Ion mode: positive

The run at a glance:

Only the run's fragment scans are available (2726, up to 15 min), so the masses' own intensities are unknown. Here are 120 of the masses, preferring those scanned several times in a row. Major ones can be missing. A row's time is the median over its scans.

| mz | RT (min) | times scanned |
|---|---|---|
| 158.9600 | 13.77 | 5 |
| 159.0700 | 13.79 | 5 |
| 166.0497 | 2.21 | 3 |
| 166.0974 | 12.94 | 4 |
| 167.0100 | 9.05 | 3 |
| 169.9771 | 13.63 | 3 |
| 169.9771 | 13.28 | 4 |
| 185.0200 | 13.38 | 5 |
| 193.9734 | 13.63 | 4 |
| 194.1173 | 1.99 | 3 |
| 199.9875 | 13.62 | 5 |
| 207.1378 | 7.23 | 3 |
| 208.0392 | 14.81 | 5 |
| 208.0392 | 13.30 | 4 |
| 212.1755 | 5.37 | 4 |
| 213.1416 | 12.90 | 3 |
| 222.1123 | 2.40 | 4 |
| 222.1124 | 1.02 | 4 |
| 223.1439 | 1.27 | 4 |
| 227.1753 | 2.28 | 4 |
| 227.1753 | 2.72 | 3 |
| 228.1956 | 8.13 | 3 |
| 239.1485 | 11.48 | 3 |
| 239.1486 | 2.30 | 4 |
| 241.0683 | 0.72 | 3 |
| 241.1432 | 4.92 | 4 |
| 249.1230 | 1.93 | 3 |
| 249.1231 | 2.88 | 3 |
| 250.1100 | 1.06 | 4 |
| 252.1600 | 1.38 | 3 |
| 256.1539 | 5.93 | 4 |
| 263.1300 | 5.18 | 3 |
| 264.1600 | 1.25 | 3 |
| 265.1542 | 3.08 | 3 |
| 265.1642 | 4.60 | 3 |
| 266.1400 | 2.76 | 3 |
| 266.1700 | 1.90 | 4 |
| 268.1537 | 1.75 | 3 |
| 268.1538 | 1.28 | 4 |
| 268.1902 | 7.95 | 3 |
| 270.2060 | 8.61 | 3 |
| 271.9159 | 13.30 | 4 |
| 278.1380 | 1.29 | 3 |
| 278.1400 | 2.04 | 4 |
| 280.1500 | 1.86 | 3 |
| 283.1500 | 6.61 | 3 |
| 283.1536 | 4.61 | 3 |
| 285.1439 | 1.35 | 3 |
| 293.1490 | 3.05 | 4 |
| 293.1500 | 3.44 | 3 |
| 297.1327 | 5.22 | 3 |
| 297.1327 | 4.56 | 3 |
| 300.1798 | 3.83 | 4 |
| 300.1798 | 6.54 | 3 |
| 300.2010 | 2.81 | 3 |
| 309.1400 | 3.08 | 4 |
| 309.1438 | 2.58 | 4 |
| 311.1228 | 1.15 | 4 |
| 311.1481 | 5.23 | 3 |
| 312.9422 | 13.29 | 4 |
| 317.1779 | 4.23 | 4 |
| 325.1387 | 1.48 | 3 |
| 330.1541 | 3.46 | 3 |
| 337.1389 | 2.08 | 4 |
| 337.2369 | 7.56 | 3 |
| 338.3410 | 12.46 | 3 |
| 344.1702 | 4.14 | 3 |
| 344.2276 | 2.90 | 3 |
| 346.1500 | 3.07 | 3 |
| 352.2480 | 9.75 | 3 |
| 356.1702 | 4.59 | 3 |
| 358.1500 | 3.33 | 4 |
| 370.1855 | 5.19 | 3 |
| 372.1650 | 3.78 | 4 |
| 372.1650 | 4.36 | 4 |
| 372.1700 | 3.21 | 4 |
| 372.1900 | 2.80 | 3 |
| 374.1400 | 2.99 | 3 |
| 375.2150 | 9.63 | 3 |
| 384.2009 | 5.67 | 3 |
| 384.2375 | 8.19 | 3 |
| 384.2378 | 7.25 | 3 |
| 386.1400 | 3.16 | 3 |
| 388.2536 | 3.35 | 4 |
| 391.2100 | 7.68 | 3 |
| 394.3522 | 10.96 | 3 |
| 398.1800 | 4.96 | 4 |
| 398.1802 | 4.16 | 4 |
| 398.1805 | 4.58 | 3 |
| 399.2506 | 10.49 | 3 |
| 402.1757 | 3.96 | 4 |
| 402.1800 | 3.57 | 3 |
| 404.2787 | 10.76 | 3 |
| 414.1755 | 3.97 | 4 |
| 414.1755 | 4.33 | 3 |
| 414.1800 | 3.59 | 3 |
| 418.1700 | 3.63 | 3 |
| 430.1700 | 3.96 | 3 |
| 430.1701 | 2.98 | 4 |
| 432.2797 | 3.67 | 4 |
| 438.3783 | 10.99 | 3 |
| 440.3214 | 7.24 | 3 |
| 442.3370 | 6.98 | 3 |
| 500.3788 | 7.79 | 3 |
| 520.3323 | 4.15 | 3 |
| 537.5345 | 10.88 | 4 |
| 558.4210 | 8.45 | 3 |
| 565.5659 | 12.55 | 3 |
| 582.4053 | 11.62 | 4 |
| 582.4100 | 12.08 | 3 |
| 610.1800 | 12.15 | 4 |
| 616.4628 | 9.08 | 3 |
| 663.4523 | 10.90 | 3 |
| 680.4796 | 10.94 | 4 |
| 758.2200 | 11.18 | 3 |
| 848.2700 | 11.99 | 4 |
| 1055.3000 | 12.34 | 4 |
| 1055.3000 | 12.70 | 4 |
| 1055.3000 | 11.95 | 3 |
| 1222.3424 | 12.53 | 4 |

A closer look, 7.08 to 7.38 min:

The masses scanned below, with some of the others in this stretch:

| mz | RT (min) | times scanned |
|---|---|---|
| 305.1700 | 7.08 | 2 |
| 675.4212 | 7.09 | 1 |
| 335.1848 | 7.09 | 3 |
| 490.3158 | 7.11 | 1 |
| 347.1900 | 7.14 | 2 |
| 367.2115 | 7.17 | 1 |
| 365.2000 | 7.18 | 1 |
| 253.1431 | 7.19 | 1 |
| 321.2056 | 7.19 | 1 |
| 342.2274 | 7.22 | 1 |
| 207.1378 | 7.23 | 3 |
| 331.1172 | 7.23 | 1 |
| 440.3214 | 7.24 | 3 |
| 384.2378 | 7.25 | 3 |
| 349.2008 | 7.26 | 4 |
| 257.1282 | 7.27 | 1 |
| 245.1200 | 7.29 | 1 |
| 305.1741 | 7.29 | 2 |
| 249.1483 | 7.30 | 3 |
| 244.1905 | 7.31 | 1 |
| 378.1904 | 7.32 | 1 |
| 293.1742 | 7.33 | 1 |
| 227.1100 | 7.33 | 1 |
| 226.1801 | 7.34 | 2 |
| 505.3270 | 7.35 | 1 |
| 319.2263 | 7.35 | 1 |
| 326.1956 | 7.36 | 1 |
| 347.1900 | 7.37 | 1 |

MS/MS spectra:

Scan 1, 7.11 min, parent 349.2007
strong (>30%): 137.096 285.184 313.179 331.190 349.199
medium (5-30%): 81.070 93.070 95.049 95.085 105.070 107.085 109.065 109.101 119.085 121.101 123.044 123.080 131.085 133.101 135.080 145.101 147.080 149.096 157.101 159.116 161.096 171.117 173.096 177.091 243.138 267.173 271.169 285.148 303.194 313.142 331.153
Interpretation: Composition C20H29O5+; not identified further.
Peak assignments:
- 81.070: C6H9+
- 93.070: C7H9+
- 95.049: C6H7O+
- 95.085: C7H11+
- 105.070: C8H9+
- 107.085: C8H11+
- 109.065: C7H9O+
- 109.101: C8H13+
- 119.085: C9H11+
- 123.044: C7H7O2+
- 131.085: C10H11+
- 137.096: C9H13O+
- 147.080: C10H11O+
- 149.096: C10H13O+
- 157.101: C12H13+
- 161.096: C11H13O+
- 171.117: C13H15+
- 173.096: C12H13O+
- 177.091: C11H13O2+
- 243.138: C16H19O2+
- 267.173: C19H23O+
- 271.169: C18H23O2+ (C2H6O3 lost)
- 285.148: C18H21O3+
- 285.184: C19H25O2+ (CH2O2 + H2O lost)
- 303.194: C19H27O3+ (CH2O2 lost)
- 313.179: C20H25O3+ (2 H2O lost)
- 331.190: C20H27O4+ (H2O lost)
- 349.199: precursor

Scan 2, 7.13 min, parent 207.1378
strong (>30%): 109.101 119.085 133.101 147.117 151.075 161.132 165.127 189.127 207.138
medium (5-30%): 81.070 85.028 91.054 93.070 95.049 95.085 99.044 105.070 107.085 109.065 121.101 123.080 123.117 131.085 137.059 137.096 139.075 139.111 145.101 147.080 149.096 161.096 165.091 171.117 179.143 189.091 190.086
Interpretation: Composition C13H19O2+; not identified further.
Peak assignments:
- 81.070: C6H9+
- 85.028: C4H5O2+
- 91.054: C7H7+
- 93.070: C7H9+
- 95.049: C6H7O+
- 95.085: C7H11+
- 99.044: C5H7O2+
- 105.070: C8H9+
- 107.085: C8H11+
- 109.065: C7H9O+ (C6H10O lost)
- 109.101: C8H13+ (C5H6O2 lost)
- 119.085: C9H11+ (C4H8O2 lost)
- 123.117: C9H15+ (C4H4O2 lost)
- 131.085: C10H11+ (C3H8O2 lost)
- 137.059: C8H9O2+ (C5H10 lost)
- 137.096: C9H13O+ (C4H6O lost)
- 139.075: C8H11O2+ (C5H8 lost)
- 139.111: C9H15O+ (C4H4O lost)
- 147.080: C10H11O+ (C3H8O lost)
- 147.117: C11H15+ (C2H4O2 lost)
- 149.096: C10H13O+ (C3H6O lost)
- 151.075: C9H11O2+ (C4H8 lost)
- 161.096: C11H13O+ (C2H6O lost)
- 161.132: C12H17+ (CH2O2 lost)
- 165.091: C10H13O2+ (C3H6 lost)
- 165.127: C11H17O+ (C2H2O lost)
- 171.117: C13H15+ (2 H2O lost)
- 179.143: C12H19O+ (CO lost)
- 189.127: C13H17O+ (H2O lost)
- 207.138: precursor

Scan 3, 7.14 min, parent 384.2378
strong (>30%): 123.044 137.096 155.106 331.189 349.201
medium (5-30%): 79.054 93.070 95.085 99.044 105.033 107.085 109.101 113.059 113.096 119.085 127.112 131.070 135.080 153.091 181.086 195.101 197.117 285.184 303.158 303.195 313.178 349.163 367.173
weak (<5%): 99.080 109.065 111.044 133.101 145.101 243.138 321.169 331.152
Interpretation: C20H34NO6+; most likely C20H30O6 as [M+NH4]+. No structure assigned.
Peak assignments:
- 79.054: C6H7+
- 93.070: C7H9+
- 95.085: C7H11+
- 99.044: C5H7O2+
- 99.080: C6H11O+
- 105.033: C7H5O+
- 107.085: C8H11+
- 109.065: C7H9O+
- 109.101: C8H13+
- 111.044: C6H7O2+
- 113.059: C6H9O2+
- 113.096: C7H13O+
- 119.085: C9H11+
- 123.044: C7H7O2+
- 127.112: C8H15O+
- 131.070: C6H11O3+
- 137.096: C9H13O+
- 153.091: C9H13O2+
- 155.106: C9H15O2+
- 181.086: C10H13O3+
- 195.101: C11H15O3+
- 197.117: C11H17O3+
- 285.184: C19H25O2+
- 303.158: C18H23O4+
- 303.195: C19H27O3+
- 313.178: C20H25O3+
- 321.169: C18H25O5+
- 331.189: C20H27O4+ (2 H2O + NH3 lost)
- 349.201: C20H29O5+ (H2O + NH3 lost)

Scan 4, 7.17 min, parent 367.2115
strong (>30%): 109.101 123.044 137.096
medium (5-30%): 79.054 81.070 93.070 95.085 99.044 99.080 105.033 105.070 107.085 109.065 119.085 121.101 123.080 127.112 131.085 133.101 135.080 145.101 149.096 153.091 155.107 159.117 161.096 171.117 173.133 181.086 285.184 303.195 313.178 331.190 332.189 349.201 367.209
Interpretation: Composition C20H31O6+; not identified further.
Peak assignments:
- 79.054: C6H7+
- 81.070: C6H9+
- 93.070: C7H9+
- 95.085: C7H11+
- 99.044: C5H7O2+
- 99.080: C6H11O+
- 105.033: C7H5O+
- 105.070: C8H9+
- 107.085: C8H11+
- 109.065: C7H9O+
- 109.101: C8H13+
- 119.085: C9H11+
- 123.044: C7H7O2+
- 127.112: C8H15O+
- 131.085: C10H11+
- 137.096: C9H13O+
- 149.096: C10H13O+
- 153.091: C9H13O2+
- 155.107: C9H15O2+
- 161.096: C11H13O+
- 171.117: C13H15+
- 173.133: C13H17+
- 181.086: C10H13O3+
- 285.184: C19H25O2+
- 303.195: C19H27O3+ (CH2O2 + H2O lost)
- 313.178: C20H25O3+ (3 H2O lost)
- 331.190: C20H27O4+ (2 H2O lost)
- 349.201: C20H29O5+ (H2O lost)
- 367.209: precursor

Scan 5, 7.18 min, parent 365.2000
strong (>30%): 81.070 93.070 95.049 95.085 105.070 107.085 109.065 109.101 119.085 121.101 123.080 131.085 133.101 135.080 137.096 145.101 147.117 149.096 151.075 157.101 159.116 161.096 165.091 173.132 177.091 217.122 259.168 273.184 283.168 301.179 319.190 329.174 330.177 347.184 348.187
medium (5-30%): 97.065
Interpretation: Reads as calcium adduct ion (CaC16H36NO3Cl+). This scan alone may not settle the call.

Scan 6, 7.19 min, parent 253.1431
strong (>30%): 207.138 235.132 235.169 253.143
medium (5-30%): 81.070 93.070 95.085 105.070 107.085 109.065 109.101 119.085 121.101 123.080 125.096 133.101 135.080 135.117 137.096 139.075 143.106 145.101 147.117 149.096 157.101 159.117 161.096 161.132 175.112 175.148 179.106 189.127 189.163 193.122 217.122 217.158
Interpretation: Composition C14H21O4+; not identified further.
Peak assignments:
- 81.070: C6H9+
- 93.070: C7H9+
- 95.085: C7H11+
- 105.070: C8H9+
- 107.085: C8H11+
- 109.065: C7H9O+
- 109.101: C8H13+
- 119.085: C9H11+
- 125.096: C8H13O+
- 135.117: C10H15+
- 137.096: C9H13O+
- 139.075: C8H11O2+
- 143.106: C8H15O2+
- 147.117: C11H15+
- 149.096: C10H13O+
- 157.101: C12H13+
- 161.096: C11H13O+ (C3H8O3 lost)
- 161.132: C12H17+ (C2H4O4 lost)
- 175.112: C12H15O+ (C2H6O3 lost)
- 175.148: C13H19+ (CH2O4 lost)
- 179.106: C11H15O2+ (C3H6O2 lost)
- 189.127: C13H17O+ (CH2O2 + H2O lost)
- 193.122: C12H17O2+ (C2H4O2 lost)
- 207.138: C13H19O2+ (CH2O2 lost)
- 217.122: C14H17O2+ (2 H2O lost)
- 235.132: C14H19O3+ (H2O lost)
- 253.143: precursor

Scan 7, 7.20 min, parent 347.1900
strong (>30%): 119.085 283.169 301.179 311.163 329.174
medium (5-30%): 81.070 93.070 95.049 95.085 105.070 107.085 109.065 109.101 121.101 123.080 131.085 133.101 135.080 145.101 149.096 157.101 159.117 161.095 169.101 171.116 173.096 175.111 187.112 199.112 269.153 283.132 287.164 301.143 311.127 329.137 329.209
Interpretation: Reads as calcium adduct ion (CaC16H34NO2Cl+).

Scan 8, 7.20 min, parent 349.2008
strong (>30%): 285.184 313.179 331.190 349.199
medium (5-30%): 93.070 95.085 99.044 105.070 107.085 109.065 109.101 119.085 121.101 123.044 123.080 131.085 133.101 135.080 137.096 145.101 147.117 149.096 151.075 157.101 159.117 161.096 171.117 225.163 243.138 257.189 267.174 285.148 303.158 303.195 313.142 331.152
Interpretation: Composition C20H29O5+; not identified further.
Peak assignments:
- 93.070: C7H9+
- 95.085: C7H11+
- 99.044: C5H7O2+
- 105.070: C8H9+
- 107.085: C8H11+
- 109.065: C7H9O+
- 109.101: C8H13+
- 119.085: C9H11+
- 123.044: C7H7O2+
- 131.085: C10H11+
- 137.096: C9H13O+
- 147.117: C11H15+
- 149.096: C10H13O+
- 151.075: C9H11O2+
- 157.101: C12H13+
- 161.096: C11H13O+
- 171.117: C13H15+
- 225.163: C17H21+
- 243.138: C16H19O2+
- 257.189: C18H25O+ (C2H4O4 lost)
- 267.174: C19H23O+
- 285.148: C18H21O3+
- 285.184: C19H25O2+ (CH2O2 + H2O lost)
- 303.158: C18H23O4+ (C2H6O lost)
- 303.195: C19H27O3+ (CH2O2 lost)
- 313.179: C20H25O3+ (2 H2O lost)
- 331.190: C20H27O4+ (H2O lost)
- 349.199: precursor

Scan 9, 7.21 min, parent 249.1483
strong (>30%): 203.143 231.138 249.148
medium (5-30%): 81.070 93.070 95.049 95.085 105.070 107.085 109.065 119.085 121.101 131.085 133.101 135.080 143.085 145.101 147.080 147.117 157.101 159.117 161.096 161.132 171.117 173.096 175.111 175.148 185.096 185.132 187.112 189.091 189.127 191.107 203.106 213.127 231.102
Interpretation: Composition C15H21O3+; not identified further.
Peak assignments:
- 81.070: C6H9+
- 93.070: C7H9+
- 95.049: C6H7O+
- 95.085: C7H11+
- 105.070: C8H9+
- 107.085: C8H11+
- 109.065: C7H9O+
- 119.085: C9H11+
- 131.085: C10H11+
- 143.085: C11H11+
- 147.080: C10H11O+
- 147.117: C11H15+
- 157.101: C12H13+ (C3H8O3 lost)
- 161.096: C11H13O+ (C4H8O2 lost)
- 161.132: C12H17+ (C3H4O3 lost)
- 171.117: C13H15+ (C2H6O3 lost)
- 173.096: C12H13O+ (C3H8O2 lost)
- 175.111: C12H15O+ (C3H6O2 lost)
- 175.148: C13H19+ (C2H2O3 lost)
- 185.096: C13H13O+
- 185.132: C14H17+ (CH2O2 + H2O lost)
- 187.112: C13H15O+ (C2H6O2 lost)
- 189.091: C12H13O2+ (C3H8O lost)
- 189.127: C13H17O+ (C2H4O2 lost)
- 191.107: C12H15O2+ (C3H6O lost)
- 203.106: C13H15O2+ (C2H6O lost)
- 203.143: C14H19O+ (CH2O2 lost)
- 213.127: C15H17O+ (2 H2O lost)
- 231.138: C15H19O2+ (H2O lost)
- 249.148: precursor

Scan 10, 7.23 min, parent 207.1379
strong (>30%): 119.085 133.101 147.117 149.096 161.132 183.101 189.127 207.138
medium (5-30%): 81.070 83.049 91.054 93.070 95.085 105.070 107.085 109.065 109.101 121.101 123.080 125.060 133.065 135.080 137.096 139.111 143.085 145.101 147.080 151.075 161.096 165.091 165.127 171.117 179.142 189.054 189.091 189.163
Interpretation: Composition C13H19O2+; not identified further.
Peak assignments:
- 81.070: C6H9+
- 83.049: C5H7O+
- 91.054: C7H7+
- 93.070: C7H9+
- 95.085: C7H11+
- 105.070: C8H9+
- 107.085: C8H11+
- 109.065: C7H9O+ (C6H10O lost)
- 109.101: C8H13+ (C5H6O2 lost)
- 119.085: C9H11+ (C4H8O2 lost)
- 125.060: C7H9O2+ (C6H10 lost)
- 133.065: C9H9O+ (C4H10O lost)
- 137.096: C9H13O+ (C4H6O lost)
- 139.111: C9H15O+ (C4H4O lost)
- 143.085: C11H11+
- 147.080: C10H11O+ (C3H8O lost)
- 147.117: C11H15+ (C2H4O2 lost)
- 149.096: C10H13O+ (C3H6O lost)
- 151.075: C9H11O2+ (C4H8 lost)
- 161.096: C11H13O+ (C2H6O lost)
- 161.132: C12H17+ (CH2O2 lost)
- 165.091: C10H13O2+ (C3H6 lost)
- 165.127: C11H17O+ (C2H2O lost)
- 171.117: C13H15+ (2 H2O lost)
- 179.142: C12H19O+ (CO lost)
- 189.127: C13H17O+ (H2O lost)
- 207.138: precursor

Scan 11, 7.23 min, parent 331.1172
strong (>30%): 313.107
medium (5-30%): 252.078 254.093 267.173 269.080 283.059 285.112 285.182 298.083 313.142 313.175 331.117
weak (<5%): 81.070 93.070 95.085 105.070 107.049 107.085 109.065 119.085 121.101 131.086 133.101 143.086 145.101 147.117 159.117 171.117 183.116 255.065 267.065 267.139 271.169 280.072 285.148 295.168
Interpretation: C18H19O6+; most likely C18H18O6 as [M+H]+. No structure assigned.
Peak assignments:
- 81.070: C6H9+
- 93.070: C7H9+
- 95.085: C7H11+
- 105.070: C8H9+
- 107.085: C8H11+
- 119.085: C9H11+
- 131.086: C10H11+
- 267.065: C16H11O4+
- 269.080: C16H13O4+ (C2H6O2 lost)
- 283.059: C16H11O5+
- 285.112: C17H17O4+ (CH2O2 lost)
- 298.083: C17H14O5+•
- 313.107: C18H17O5+ (H2O lost)
- 331.117: precursor

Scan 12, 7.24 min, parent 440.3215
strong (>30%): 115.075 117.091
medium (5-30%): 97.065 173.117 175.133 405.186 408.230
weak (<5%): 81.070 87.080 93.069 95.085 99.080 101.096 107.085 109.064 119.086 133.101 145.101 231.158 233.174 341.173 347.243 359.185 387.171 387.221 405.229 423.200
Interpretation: C21H46NO8+; most likely C21H42O8 as [M+NH4]+. No structure assigned.
Peak assignments:
- 97.065: C6H9O+
- 115.075: C6H11O2+
- 117.091: C6H13O2+
- 173.117: C9H17O3+
- 175.133: C9H19O3+
- 231.158: C12H23O4+
- 233.174: C12H25O4+

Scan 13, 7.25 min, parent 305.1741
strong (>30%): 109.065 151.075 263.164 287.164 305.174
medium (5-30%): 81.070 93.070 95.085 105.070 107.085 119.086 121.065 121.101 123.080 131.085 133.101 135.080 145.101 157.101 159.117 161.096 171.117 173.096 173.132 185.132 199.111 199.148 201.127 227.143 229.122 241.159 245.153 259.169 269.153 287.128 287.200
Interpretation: Composition C18H25O4+; not identified further.
Peak assignments:
- 81.070: C6H9+
- 93.070: C7H9+
- 95.085: C7H11+
- 105.070: C8H9+
- 107.085: C8H11+
- 109.065: C7H9O+
- 119.086: C9H11+
- 121.065: C8H9O+
- 131.085: C10H11+
- 151.075: C9H11O2+
- 157.101: C12H13+
- 161.096: C11H13O+
- 171.117: C13H15+
- 173.096: C12H13O+
- 173.132: C13H17+
- 185.132: C14H17+
- 199.111: C14H15O+
- 199.148: C15H19+
- 201.127: C14H17O+
- 227.143: C16H19O+ (C2H6O3 lost)
- 229.122: C15H17O2+ (C3H8O2 lost)
- 241.159: C17H21O+ (CH2O2 + H2O lost)
- 245.153: C16H21O2+ (C2H4O2 lost)
- 259.169: C17H23O2+ (CH2O2 lost)
- 263.164: C16H23O3+ (C2H2O lost)
- 269.153: C18H21O2+ (2 H2O lost)
- 287.164: C18H23O3+ (H2O lost)
- 305.174: precursor

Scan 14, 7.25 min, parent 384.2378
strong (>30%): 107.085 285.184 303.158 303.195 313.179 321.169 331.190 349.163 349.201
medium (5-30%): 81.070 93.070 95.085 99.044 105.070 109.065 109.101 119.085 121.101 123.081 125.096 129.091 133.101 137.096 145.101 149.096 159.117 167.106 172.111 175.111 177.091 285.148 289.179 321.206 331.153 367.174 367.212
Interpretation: C20H34NO6+; most likely C20H30O6 as [M+NH4]+. No structure assigned.
Peak assignments:
- 81.070: C6H9+
- 93.070: C7H9+
- 95.085: C7H11+
- 99.044: C5H7O2+
- 105.070: C8H9+
- 107.085: C8H11+
- 109.065: C7H9O+
- 109.101: C8H13+
- 119.085: C9H11+
- 125.096: C8H13O+
- 129.091: C7H13O2+
- 137.096: C9H13O+
- 149.096: C10H13O+
- 167.106: C10H15O2+
- 172.111: C12H14N+
- 175.111: C12H15O+
- 177.091: C11H13O2+
- 285.148: C18H21O3+
- 285.184: C19H25O2+
- 289.179: C18H25O3+
- 303.158: C18H23O4+
- 303.195: C19H27O3+
- 313.179: C20H25O3+
- 321.169: C18H25O5+
- 321.206: C19H29O4+ (CH5NO2 lost)
- 331.190: C20H27O4+ (2 H2O + NH3 lost)
- 349.201: C20H29O5+ (H2O + NH3 lost)

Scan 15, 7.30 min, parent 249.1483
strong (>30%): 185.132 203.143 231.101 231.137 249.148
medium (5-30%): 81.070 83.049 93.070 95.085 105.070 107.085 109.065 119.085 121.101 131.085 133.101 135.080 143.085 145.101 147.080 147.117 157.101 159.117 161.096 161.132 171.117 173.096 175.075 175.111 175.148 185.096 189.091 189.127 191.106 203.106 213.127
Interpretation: Composition C15H21O3+; not identified further. Class: Prenol lipids.
Peak assignments:
- 81.070: C6H9+
- 83.049: C5H7O+
- 93.070: C7H9+
- 95.085: C7H11+
- 105.070: C8H9+
- 107.085: C8H11+
- 109.065: C7H9O+
- 119.085: C9H11+
- 131.085: C10H11+
- 143.085: C11H11+
- 147.080: C10H11O+
- 147.117: C11H15+
- 157.101: C12H13+ (C3H8O3 lost)
- 161.096: C11H13O+ (C4H8O2 lost)
- 161.132: C12H17+ (C3H4O3 lost)
- 171.117: C13H15+ (C2H6O3 lost)
- 173.096: C12H13O+ (C3H8O2 lost)
- 175.075: C11H11O2+ (C4H10O lost)
- 175.111: C12H15O+ (C3H6O2 lost)
- 175.148: C13H19+ (C2H2O3 lost)
- 185.096: C13H13O+
- 185.132: C14H17+ (CH2O2 + H2O lost)
- 189.091: C12H13O2+ (C3H8O lost)
- 189.127: C13H17O+ (C2H4O2 lost)
- 191.106: C12H15O2+ (C3H6O lost)
- 203.106: C13H15O2+ (C2H6O lost)
- 203.143: C14H19O+ (CH2O2 lost)
- 213.127: C15H17O+ (2 H2O lost)
- 231.137: C15H19O2+ (H2O lost)
- 249.148: precursor

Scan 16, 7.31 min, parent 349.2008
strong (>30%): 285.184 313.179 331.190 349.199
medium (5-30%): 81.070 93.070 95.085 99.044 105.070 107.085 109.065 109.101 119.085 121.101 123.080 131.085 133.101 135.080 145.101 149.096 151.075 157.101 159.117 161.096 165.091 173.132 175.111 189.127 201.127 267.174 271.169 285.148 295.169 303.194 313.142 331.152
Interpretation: Composition C20H29O5+; not identified further.
Peak assignments:
- 81.070: C6H9+
- 93.070: C7H9+
- 95.085: C7H11+
- 99.044: C5H7O2+
- 105.070: C8H9+
- 107.085: C8H11+
- 109.065: C7H9O+
- 109.101: C8H13+
- 119.085: C9H11+
- 131.085: C10H11+
- 149.096: C10H13O+
- 151.075: C9H11O2+
- 157.101: C12H13+
- 161.096: C11H13O+
- 165.091: C10H13O2+
- 173.132: C13H17+
- 175.111: C12H15O+
- 189.127: C13H17O+
- 201.127: C14H17O+
- 267.174: C19H23O+
- 271.169: C18H23O2+ (C2H6O3 lost)
- 285.148: C18H21O3+
- 285.184: C19H25O2+ (CH2O2 + H2O lost)
- 295.169: C20H23O2+ (3 H2O lost)
- 303.194: C19H27O3+ (CH2O2 lost)
- 313.179: C20H25O3+ (2 H2O lost)
- 331.190: C20H27O4+ (H2O lost)
- 349.199: precursor

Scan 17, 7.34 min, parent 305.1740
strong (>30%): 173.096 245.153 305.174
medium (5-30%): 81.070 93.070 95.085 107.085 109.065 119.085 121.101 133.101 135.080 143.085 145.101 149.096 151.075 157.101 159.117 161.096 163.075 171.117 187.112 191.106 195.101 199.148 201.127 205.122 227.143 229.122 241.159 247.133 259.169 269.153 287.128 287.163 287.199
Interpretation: Composition C18H25O4+; not identified further.
Peak assignments:
- 81.070: C6H9+
- 93.070: C7H9+
- 95.085: C7H11+
- 107.085: C8H11+
- 109.065: C7H9O+
- 119.085: C9H11+
- 143.085: C11H11+
- 149.096: C10H13O+
- 151.075: C9H11O2+
- 157.101: C12H13+
- 161.096: C11H13O+
- 163.075: C10H11O2+
- 171.117: C13H15+
- 173.096: C12H13O+
- 187.112: C13H15O+
- 191.106: C12H15O2+
- 195.101: C11H15O3+
- 199.148: C15H19+
- 201.127: C14H17O+
- 205.122: C13H17O2+
- 227.143: C16H19O+ (C2H6O3 lost)
- 229.122: C15H17O2+ (C3H8O2 lost)
- 241.159: C17H21O+ (CH2O2 + H2O lost)
- 245.153: C16H21O2+ (C2H4O2 lost)
- 247.133: C15H19O3+ (C3H6O lost)
- 259.169: C17H23O2+ (CH2O2 lost)
- 269.153: C18H21O2+ (2 H2O lost)
- 287.163: C18H23O3+ (H2O lost)
- 305.174: precursor

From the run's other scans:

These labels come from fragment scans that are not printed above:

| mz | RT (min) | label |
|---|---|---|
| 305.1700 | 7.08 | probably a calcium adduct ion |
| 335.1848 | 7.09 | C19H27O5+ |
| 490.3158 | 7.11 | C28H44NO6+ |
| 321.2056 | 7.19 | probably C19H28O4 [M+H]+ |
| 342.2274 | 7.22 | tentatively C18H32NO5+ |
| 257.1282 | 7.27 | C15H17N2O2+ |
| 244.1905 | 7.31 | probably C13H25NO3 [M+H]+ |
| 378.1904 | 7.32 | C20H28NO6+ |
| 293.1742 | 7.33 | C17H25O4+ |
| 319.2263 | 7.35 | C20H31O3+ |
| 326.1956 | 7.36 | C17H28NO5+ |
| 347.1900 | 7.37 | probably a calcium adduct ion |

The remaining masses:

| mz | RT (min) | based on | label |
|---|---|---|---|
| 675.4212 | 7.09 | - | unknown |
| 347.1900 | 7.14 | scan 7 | probably a calcium adduct ion |
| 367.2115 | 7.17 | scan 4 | C20H31O6+ |
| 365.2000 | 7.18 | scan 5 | probably a calcium adduct ion |
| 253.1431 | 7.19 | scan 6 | C14H21O4+ |
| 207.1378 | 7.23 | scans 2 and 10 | C13H19O2+ |
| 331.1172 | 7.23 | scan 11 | probably C18H18O6 [M+H]+ |
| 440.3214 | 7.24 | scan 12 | probably C21H42O8 [M+NH4]+ |
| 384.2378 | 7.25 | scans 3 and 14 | probably C20H30O6 [M+NH4]+ |
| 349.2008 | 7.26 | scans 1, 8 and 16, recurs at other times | C20H29O5+ (perhaps background, or a peak's tail) |
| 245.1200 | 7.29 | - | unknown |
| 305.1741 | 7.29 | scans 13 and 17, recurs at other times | C18H25O4+ (perhaps background, or a peak's tail) |
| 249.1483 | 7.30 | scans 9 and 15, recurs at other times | C15H21O3+ (perhaps background, or a peak's tail) |
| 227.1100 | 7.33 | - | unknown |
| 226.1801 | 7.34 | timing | probably [M+H-H2O]+ of the molecule that gives 244.1905 (C13H25NO3) |
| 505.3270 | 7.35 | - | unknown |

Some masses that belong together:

- At 7.31 min, 2 masses probably come from one molecule, C13H25NO3: 244.1905 [M+H]+ and 226.1801 [M+H-H2O]+.